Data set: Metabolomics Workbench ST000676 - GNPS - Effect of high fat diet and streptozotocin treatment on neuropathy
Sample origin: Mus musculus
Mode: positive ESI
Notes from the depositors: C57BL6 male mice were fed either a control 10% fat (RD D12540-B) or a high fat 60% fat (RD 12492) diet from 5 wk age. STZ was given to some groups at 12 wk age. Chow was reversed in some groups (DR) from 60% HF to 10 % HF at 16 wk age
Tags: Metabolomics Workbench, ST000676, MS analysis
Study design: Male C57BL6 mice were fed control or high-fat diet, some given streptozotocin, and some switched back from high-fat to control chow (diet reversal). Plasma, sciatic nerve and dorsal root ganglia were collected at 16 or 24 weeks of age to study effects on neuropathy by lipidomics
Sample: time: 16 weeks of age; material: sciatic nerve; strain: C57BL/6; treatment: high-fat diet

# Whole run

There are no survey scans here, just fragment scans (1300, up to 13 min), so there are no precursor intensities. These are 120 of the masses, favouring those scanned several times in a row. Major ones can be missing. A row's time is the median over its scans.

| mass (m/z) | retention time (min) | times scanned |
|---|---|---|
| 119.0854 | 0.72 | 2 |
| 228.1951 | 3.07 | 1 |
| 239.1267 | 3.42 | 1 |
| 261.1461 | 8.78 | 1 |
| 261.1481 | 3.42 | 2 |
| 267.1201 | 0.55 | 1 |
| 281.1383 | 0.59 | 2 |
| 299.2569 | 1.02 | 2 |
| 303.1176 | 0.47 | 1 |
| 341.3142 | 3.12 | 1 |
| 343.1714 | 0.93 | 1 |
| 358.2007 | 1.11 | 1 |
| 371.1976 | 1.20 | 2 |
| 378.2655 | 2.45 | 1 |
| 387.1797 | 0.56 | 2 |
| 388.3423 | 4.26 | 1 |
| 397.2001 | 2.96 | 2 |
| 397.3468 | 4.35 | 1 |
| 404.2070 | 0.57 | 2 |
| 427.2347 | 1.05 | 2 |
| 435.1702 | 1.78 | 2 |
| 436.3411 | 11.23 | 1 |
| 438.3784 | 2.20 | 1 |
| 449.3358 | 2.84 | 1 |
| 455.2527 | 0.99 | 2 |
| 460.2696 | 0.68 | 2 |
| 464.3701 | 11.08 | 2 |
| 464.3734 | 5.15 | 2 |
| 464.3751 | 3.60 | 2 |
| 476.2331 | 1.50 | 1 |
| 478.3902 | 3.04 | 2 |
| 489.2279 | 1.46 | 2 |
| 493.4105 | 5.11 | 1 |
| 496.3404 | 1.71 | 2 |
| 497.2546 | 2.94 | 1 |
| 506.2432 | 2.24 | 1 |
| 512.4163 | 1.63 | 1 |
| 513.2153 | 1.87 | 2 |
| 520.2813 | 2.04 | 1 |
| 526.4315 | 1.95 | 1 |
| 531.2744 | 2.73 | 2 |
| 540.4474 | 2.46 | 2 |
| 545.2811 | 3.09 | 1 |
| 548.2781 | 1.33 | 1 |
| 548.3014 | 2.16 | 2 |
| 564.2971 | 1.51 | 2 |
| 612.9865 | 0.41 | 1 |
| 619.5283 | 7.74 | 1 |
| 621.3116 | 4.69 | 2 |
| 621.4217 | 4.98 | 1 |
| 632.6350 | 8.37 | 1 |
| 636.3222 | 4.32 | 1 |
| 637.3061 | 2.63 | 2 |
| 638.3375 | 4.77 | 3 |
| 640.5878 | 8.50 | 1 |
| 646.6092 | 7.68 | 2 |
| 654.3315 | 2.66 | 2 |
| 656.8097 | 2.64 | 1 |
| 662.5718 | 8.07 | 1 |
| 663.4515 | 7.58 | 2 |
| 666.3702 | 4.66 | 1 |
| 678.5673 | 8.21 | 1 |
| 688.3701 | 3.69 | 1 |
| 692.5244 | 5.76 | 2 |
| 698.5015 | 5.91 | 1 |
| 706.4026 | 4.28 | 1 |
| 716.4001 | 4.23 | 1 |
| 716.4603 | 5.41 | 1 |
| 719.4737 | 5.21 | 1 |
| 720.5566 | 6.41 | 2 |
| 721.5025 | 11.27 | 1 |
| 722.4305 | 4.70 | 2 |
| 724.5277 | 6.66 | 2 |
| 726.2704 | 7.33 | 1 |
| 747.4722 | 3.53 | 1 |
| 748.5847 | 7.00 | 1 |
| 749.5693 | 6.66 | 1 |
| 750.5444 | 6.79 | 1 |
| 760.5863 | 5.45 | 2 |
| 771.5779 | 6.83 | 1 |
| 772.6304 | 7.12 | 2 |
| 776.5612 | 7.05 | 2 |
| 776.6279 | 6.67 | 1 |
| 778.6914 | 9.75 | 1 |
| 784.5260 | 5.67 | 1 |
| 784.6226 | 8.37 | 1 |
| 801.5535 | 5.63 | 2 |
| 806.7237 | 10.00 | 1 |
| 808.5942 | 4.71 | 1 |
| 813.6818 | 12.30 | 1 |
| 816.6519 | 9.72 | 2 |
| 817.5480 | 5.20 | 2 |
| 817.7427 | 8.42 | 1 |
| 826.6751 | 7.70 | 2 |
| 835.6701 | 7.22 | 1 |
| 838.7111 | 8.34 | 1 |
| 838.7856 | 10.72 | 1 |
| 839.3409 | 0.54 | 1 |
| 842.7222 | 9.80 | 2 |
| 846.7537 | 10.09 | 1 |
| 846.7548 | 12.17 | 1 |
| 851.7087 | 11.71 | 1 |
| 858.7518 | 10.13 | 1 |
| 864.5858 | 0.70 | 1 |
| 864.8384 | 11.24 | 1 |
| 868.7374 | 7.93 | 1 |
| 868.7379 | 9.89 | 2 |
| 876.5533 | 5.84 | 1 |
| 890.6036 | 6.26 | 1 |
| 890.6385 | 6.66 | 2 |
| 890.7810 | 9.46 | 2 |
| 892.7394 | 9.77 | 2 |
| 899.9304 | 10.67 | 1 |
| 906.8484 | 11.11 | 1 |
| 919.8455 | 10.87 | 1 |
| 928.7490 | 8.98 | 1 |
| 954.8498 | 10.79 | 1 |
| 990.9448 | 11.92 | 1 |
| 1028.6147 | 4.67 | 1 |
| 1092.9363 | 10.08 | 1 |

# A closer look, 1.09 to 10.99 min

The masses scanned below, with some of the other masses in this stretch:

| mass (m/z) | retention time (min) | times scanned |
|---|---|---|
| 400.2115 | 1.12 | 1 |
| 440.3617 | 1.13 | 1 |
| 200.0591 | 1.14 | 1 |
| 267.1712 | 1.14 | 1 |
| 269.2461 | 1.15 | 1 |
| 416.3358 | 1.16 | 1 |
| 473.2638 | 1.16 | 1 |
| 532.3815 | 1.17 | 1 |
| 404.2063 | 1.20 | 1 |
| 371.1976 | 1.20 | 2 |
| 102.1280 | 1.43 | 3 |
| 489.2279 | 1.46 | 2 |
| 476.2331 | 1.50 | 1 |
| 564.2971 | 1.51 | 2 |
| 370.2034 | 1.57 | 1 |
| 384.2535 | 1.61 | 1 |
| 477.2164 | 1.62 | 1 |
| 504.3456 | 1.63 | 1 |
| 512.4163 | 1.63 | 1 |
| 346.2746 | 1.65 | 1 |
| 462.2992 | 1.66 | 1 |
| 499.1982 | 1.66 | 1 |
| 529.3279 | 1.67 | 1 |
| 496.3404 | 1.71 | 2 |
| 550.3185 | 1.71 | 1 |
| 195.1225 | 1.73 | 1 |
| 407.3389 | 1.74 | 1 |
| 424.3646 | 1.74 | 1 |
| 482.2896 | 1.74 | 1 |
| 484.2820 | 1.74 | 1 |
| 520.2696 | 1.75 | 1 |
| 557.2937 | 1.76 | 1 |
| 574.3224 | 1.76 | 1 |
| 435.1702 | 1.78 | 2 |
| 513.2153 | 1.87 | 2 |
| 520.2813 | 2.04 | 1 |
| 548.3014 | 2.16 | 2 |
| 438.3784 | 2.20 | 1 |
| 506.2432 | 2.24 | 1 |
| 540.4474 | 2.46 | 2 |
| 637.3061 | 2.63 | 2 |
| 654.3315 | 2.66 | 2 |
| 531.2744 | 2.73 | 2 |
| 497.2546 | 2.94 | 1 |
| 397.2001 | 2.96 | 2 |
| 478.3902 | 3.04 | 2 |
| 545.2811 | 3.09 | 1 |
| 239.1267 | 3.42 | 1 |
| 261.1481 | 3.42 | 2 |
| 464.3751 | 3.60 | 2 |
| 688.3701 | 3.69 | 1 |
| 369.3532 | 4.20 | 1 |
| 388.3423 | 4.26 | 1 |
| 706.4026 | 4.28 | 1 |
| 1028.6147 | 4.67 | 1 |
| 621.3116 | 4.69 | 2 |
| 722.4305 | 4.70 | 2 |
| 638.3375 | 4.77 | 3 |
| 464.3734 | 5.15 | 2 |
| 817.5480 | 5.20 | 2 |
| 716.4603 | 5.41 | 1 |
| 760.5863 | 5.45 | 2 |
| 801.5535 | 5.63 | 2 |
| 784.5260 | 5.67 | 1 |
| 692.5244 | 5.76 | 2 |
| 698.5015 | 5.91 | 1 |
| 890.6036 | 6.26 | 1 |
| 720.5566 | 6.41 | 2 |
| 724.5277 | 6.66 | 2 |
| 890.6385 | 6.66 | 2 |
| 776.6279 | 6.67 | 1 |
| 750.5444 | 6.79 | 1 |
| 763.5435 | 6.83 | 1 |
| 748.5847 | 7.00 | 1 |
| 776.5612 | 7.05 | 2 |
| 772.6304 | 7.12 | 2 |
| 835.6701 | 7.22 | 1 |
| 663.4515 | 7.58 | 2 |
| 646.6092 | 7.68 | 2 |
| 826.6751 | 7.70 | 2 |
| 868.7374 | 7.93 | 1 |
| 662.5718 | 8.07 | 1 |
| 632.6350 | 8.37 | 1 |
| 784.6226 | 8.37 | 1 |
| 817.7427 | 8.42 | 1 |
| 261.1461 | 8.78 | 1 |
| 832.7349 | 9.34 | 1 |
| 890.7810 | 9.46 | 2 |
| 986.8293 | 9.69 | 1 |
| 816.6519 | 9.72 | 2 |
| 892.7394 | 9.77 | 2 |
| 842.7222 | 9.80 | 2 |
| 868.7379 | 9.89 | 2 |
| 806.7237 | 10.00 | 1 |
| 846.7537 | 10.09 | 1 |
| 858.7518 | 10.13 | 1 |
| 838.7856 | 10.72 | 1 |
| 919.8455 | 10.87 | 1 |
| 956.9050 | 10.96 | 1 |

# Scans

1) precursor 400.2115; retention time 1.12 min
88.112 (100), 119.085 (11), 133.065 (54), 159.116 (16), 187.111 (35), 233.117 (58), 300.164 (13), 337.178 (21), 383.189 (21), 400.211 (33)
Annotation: Tentative composition C23H30NO5+. (p = 0.72).
Peak assignments: 119.085: C9H11+ | 133.065: C9H9O+ | 159.116: C12H15+ | 187.111: C13H15O+ | 233.117: C14H17O3+ | 337.178: C22H25O3+ (CH5NO2 lost) | 400.211: C23H30NO5+ precursor

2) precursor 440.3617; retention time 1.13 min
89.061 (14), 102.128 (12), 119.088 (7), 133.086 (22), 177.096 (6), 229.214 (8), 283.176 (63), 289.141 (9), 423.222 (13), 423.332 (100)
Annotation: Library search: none. No confident formula. Fragments with one fitting formula: 133.086 C6H13O3+, 102.128 C6H16N+.

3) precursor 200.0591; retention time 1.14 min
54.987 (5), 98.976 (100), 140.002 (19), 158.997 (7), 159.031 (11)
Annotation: Likely calcium adduct ion: CaC7H14NO3+. (p = 0.58)

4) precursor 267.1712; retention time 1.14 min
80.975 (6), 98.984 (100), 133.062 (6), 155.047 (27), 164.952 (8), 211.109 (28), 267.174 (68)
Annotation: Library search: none. Formula candidates: C14H28KO2+, score 0.19; C12H28O4P+, score 0.16. Mass differences fit C4H8 to 211.109.

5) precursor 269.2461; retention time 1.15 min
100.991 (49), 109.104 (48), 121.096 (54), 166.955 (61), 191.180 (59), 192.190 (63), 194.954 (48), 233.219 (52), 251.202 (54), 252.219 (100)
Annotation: Tentative composition C17H33O2+. This scan alone may not settle the call.

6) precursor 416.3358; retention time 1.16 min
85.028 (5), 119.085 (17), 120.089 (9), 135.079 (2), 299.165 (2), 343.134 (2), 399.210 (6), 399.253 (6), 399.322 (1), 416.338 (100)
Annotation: Composition C23H46NO5+; not identified further.

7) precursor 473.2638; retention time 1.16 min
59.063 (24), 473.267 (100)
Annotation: Composition C22H43NaO7P+; not identified further. This ion alone may not settle the call.

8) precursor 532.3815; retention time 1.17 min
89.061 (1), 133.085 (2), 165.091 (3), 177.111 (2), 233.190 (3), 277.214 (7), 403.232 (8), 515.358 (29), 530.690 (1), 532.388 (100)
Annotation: Likely CC(C)(C)CC(C)(C)c1ccc(OCCOCCOCCOCCOCCOCCOCCO)cc1 (C28H50O8, [M+NH4]+). (p = 0.72).
Chance of each structure for C28H50O8 [M+NH4]+: 0.72 CC(C)(C)CC(C)(C)c1ccc(OCCOCCOCCOCCOCCOCCOCCO)cc1 | 0.03 CCCCCC(C)(C)c1ccc(OCCOCCOCCOCCOCCOCCOCCO)cc1 | 0.25 something else
Peak assignments: 165.091: C10H13O2+ | 233.190: C16H25O+ (piece *CCOc1ccc(C(C)(C)CC(C)(C)C)cc1) | 277.214: C18H29O2+ (piece *CCOCCOc1ccc(C(C)(C)CC(C)(C)C)cc1) | 403.232: C20H35O8+ (piece *c1ccc(OCCOCCOCCOCCOCCOCCOCCO)cc1) | 515.358: C28H51O8+ (NH3 lost) | 532.388: C28H54NO8+ precursor

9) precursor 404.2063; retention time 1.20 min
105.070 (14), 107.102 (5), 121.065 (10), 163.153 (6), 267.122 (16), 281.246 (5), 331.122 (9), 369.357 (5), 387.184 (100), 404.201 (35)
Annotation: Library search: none. No confident formula. Fragments with one fitting formula: 121.065 C8H9O+, 105.070 C8H9+.

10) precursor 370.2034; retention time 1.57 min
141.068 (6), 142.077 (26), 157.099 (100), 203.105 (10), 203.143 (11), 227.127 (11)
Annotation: Tentative composition C22H28NO4+. This ion alone may not settle the call. Much of the strong signal is not assigned to this ion.

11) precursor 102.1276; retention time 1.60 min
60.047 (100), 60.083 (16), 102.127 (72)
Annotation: Tentative composition C6H16N+.

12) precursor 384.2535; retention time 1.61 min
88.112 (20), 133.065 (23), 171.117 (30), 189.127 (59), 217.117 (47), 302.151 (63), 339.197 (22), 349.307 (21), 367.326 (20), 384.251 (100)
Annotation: Tentative composition C24H34NO3+. This scan alone may not settle the call.

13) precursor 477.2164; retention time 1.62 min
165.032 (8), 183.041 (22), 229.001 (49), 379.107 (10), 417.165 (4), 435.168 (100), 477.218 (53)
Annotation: Tentative composition C22H39O7P2+. (p = 0.74). Likely class: Benzene and substituted derivatives.
Peak assignments: 165.032: C5H10O4P+ | 229.001: C5H11O6P2+ | 379.107: C15H25O7P2+ (C7H14 lost) | 435.168: C19H33O7P2+ (C3H6 lost) | 477.218: C22H39O7P2+ precursor

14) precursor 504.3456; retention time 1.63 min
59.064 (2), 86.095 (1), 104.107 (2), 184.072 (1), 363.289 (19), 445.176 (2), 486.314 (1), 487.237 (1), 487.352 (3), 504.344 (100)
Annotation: Tentative composition C26H51NO6P+. This ion alone may not settle the call. (p = 0.52).
Peak assignments: 104.107: C5H14NO+ | 184.072: C5H15NO4P+ | 363.289: C23H39O3+ | 504.344: C26H51NO6P+ precursor

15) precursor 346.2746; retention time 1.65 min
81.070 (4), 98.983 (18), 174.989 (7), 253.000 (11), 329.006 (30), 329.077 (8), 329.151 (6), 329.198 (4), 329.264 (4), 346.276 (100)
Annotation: Tentative composition C22H36NO2+.

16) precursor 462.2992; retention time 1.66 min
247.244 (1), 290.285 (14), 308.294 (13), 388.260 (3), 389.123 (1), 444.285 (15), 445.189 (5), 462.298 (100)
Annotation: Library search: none. Formula candidates: C23H45NO6P+, score 0.23.

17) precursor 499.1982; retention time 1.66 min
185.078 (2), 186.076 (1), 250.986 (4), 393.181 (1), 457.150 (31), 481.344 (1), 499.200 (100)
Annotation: Tentative composition C22H38NaO7P2+. This ion alone may not settle the call. (p = 0.72).
Peak assignments: 185.078: C7H14NaO4+ | 457.150: C19H32NaO7P2+ (C3H6 lost) | 499.200: C22H38NaO7P2+ precursor

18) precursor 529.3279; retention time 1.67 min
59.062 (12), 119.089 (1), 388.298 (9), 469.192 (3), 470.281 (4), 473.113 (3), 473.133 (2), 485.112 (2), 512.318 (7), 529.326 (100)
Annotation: Tentative composition C28H50O7P+. This ion alone may not settle the call.

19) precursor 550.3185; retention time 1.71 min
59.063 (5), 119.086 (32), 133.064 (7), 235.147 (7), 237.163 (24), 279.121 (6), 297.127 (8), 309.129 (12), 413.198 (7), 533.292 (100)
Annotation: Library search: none. Formula candidates: C28H49NNaO6S+, score 0.16. Mass differences fit NH3 to 533.292. Fragments with one fitting formula: 119.086 C9H11+.

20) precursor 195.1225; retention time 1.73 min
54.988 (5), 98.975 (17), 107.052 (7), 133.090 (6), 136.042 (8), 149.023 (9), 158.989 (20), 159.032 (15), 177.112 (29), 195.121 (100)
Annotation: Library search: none. No confident formula. Mass differences fit H2O to 177.112.

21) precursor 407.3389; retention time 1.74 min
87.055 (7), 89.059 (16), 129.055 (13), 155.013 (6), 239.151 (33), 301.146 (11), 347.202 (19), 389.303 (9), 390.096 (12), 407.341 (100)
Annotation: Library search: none. No confident formula. Fragments with one fitting formula: 129.055 C6H9O3+, 89.059 C4H9O2+, 87.055 C3H7N2O+.

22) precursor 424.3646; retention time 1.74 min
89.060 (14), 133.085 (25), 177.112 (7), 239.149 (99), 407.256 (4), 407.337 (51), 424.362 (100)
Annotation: Likely Laureth-5, CCCCCCCCCCCCOCCOCCOCCOCCOCCO or a close isomer (C22H46O6, [M+NH4]+). (p = 0.78).
Peak assignments: 239.149: C10H23O6+ | 407.337: C22H47O6+ (NH3 lost) | 424.362: C22H50NO6+ precursor

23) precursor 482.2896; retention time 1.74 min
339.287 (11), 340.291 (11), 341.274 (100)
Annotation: Tentative composition C22H45NO8P+. This scan alone may not settle the call.

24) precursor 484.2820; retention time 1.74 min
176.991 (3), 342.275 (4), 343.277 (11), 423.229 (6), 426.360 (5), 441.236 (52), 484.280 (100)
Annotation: Likely the lipid LPE O-18:3 (C23H44NO6P, [M+Na]+). (p = 0.71).
Peak assignments: 176.991: C3H7NaO5P+ | 342.275: C21H37NNaO+ | 423.229: C21H37NaO5P+ (C2H7NO lost) | 441.236: C21H39NaO6P+ (C2H5N lost) | 484.280: C23H44NNaO6P+ precursor

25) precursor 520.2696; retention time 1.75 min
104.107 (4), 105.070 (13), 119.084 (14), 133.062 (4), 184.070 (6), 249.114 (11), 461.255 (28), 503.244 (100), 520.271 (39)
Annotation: Tentative composition C31H38NO6+. (p = 0.58).
Peak assignments: 105.070: C8H9+ | 249.114: C17H15NO+• | 461.255: C29H35NO4+• | 503.244: C31H35O6+ (NH3 lost) | 520.271: C31H38NO6+ precursor

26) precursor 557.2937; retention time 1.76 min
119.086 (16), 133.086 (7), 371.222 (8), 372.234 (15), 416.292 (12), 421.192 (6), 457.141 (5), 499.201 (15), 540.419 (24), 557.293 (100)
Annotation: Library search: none. No confident formula. Fragments with one fitting formula: 133.086 C6H13O3+, 119.086 C9H11+.

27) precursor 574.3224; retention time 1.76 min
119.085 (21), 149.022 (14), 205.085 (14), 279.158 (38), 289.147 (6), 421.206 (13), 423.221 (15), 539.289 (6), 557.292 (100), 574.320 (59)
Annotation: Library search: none. Formula candidates: C28H48NO11+, score 0.60. Top candidate: [M+NH4]+ of C28H44O11. Assuming C28H48NO11+: assigned ions: 557.292 C28H45O11+, 423.221 C19H35O10+, 421.206 C19H33O10+, 279.158 C16H23O4+, 205.085 C12H13O3+, 149.022 C8H5O3+, 119.085 C9H11+.

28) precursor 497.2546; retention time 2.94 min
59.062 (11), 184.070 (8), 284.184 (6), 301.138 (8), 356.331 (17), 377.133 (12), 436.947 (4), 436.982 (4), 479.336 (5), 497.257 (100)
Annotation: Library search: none. No confident formula.

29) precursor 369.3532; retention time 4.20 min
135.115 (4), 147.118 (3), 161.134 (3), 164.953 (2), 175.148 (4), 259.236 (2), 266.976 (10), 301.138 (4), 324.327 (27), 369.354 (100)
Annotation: Tentative composition C27H45+. This scan alone may not settle the call.

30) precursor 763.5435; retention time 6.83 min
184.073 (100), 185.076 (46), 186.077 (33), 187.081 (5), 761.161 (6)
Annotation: Tentative composition C44H77NO7P+. What was isolated is the M+1 isotope of that ion. (p = 0.52)

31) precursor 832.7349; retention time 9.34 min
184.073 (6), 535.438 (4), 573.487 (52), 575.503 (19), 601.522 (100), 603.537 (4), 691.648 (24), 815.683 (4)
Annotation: Tentative composition C52H98NO6+. (p = 0.88).
Peak assignments: 535.438: C33H59O5+ | 573.487: C37H65O4+ | 575.503: C37H67O4+ | 601.522: C39H69O4+ | 603.537: C39H71O4+

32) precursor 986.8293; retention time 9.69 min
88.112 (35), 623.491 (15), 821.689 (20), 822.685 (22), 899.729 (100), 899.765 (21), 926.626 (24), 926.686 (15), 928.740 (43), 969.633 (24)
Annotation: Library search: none. No confident formula. Fragments with one fitting formula: 88.112 C5H14N+.

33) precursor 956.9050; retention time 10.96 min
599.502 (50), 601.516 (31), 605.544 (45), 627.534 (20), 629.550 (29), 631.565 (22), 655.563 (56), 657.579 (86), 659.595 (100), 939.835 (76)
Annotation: Tentative composition C62H118NO5+.
Peak assignments: 601.516: C39H69O4+ | 629.550: C41H73O4+ | 631.565: C41H75O4+ | 657.579: C43H77O4+ | 659.595: C43H79O4+

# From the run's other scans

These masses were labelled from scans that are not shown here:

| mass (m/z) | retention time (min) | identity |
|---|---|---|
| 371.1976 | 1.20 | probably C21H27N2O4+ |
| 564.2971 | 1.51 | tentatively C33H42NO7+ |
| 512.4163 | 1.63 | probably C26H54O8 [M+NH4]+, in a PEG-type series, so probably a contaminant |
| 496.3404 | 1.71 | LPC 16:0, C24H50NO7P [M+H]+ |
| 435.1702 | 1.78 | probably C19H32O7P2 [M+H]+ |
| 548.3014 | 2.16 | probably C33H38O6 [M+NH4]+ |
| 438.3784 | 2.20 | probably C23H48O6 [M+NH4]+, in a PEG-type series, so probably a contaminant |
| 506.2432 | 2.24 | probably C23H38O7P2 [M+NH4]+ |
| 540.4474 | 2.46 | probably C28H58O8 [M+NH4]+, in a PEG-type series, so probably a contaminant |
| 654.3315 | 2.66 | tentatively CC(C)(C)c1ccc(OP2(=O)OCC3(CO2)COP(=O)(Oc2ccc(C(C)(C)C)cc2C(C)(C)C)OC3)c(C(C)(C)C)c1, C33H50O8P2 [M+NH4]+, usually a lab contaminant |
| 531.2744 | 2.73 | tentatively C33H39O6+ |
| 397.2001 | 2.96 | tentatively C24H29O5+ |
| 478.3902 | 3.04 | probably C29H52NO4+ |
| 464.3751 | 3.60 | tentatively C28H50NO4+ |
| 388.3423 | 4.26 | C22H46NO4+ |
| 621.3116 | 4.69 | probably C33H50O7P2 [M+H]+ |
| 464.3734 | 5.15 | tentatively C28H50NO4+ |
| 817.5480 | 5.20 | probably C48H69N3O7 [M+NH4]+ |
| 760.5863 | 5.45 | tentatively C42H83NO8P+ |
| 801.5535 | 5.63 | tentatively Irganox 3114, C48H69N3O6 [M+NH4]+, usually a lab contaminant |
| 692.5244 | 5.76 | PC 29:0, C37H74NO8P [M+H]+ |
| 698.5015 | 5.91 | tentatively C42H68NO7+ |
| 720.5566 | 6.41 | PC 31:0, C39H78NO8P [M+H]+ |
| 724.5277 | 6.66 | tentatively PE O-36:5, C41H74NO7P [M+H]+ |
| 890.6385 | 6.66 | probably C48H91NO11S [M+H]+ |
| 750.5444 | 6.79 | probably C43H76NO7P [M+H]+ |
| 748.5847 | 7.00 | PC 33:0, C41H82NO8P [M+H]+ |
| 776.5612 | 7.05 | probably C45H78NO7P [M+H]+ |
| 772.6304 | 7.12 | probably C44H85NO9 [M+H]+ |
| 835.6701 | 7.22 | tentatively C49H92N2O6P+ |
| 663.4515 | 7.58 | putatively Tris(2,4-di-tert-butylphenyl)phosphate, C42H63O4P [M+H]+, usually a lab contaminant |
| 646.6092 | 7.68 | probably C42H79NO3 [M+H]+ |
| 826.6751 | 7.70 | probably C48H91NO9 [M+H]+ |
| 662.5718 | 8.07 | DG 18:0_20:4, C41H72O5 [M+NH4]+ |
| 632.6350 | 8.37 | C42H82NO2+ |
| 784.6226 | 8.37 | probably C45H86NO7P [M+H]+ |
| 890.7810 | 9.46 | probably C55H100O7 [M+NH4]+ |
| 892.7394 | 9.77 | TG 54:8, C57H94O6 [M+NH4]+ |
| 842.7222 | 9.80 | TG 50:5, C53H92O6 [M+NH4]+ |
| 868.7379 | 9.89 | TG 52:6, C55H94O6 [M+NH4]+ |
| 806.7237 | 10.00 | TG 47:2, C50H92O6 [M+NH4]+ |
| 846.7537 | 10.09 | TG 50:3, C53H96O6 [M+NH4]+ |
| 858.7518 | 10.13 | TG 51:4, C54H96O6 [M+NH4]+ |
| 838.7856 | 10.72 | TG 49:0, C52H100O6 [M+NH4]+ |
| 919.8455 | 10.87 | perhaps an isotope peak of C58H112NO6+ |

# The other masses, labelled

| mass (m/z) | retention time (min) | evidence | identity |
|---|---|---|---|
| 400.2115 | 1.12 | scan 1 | tentatively C23H30NO5+ |
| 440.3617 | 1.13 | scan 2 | unknown |
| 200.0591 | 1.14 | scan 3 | probably a calcium adduct ion |
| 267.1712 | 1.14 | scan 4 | unknown |
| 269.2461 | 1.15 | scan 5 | tentatively C17H33O2+ |
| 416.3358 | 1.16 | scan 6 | probably C23H46NO5+ |
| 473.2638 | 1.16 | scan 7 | probably C22H43NaO7P+ |
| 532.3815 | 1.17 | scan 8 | likely CC(C)(C)CC(C)(C)c1ccc(OCCOCCOCCOCCOCCOCCOCCO)cc1, C28H50O8 [M+NH4]+, usually a lab contaminant |
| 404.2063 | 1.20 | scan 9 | unknown |
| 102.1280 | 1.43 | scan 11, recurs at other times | tentatively C6H16N+ (perhaps background, or a peak's tail) |
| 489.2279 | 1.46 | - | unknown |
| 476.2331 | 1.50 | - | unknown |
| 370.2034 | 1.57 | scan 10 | tentatively C22H28NO4+ (the spectrum may be mixed) |
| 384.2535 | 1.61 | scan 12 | tentatively C24H34NO3+ |
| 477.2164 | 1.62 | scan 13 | tentatively C22H39O7P2+ |
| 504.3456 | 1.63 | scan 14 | tentatively C26H51NO6P+ |
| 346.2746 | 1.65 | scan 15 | tentatively C22H36NO2+ |
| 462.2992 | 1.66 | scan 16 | unknown |
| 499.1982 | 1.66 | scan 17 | tentatively C22H38NaO7P2+ |
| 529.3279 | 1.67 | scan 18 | tentatively C28H50O7P+ |
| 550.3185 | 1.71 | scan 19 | unknown |
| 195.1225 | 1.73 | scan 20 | unknown |
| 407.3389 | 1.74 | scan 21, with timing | probably [M+H]+ of the molecule that gives 424.3646 (likely Laureth-5 or an isomer), usually a lab contaminant |
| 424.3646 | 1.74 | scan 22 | likely Laureth-5 or an isomer, C22H46O6 [M+NH4]+, usually a lab contaminant |
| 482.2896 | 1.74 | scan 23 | tentatively C22H45NO8P+ |
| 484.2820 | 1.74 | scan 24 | likely LPE O-18:3, C23H44NO6P [M+Na]+ |
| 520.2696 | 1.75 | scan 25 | tentatively C31H38NO6+ |
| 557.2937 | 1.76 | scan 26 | unknown |
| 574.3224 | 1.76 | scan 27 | unknown |
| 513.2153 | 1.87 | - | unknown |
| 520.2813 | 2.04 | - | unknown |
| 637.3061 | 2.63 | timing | probably [M+H]+ of the molecule that gives 654.3315 (C33H50O8P2), usually a lab contaminant |
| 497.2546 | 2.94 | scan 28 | unknown |
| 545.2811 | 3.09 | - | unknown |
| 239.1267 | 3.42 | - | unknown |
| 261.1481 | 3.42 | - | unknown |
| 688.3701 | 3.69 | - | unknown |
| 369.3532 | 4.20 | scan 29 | tentatively C27H45+ |
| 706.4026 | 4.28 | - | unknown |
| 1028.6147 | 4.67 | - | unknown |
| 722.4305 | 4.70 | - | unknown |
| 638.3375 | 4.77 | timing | probably [M+NH4]+ of the molecule that gives 621.3116 (C33H50O7P2) |
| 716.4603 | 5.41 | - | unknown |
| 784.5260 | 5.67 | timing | probably [M+H]+ of the molecule that gives 801.5535 (tentatively Irganox 3114), usually a lab contaminant |
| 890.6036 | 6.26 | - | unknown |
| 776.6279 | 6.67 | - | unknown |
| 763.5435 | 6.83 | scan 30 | perhaps an isotope peak of C44H77NO7P+ |
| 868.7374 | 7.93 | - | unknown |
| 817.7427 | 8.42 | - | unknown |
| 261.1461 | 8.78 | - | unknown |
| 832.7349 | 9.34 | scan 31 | tentatively C52H98NO6+ |
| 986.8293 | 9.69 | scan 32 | unknown |
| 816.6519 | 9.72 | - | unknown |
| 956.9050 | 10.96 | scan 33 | tentatively C62H118NO5+ |

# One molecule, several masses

- At 1.74 min, 2 masses probably come from one molecule, likely Laureth-5 or an isomer (C22H46O6), usually a lab contaminant: 424.3646 [M+NH4]+ and 407.3389 [M+H]+.
- At 2.66 min, 2 masses probably come from one molecule, tentatively CC(C)(C)c1ccc(OP2(=O)OCC3(CO2)COP(=O)(Oc2ccc(C(C)(C)C)cc2C(C)(C)C)OC3)c(C(C)(C)C)c1 (C33H50O8P2), usually a lab contaminant: 654.3315 [M+NH4]+ and 637.3061 [M+H]+.
- At 4.69 min, 2 masses probably come from one molecule, C33H50O7P2: 621.3116 [M+H]+ and 638.3375 [M+NH4]+.
- At 5.63 min, 2 masses probably come from one molecule, tentatively Irganox 3114 (C48H69N3O6), usually a lab contaminant: 801.5535 [M+NH4]+ and 784.5260 [M+H]+.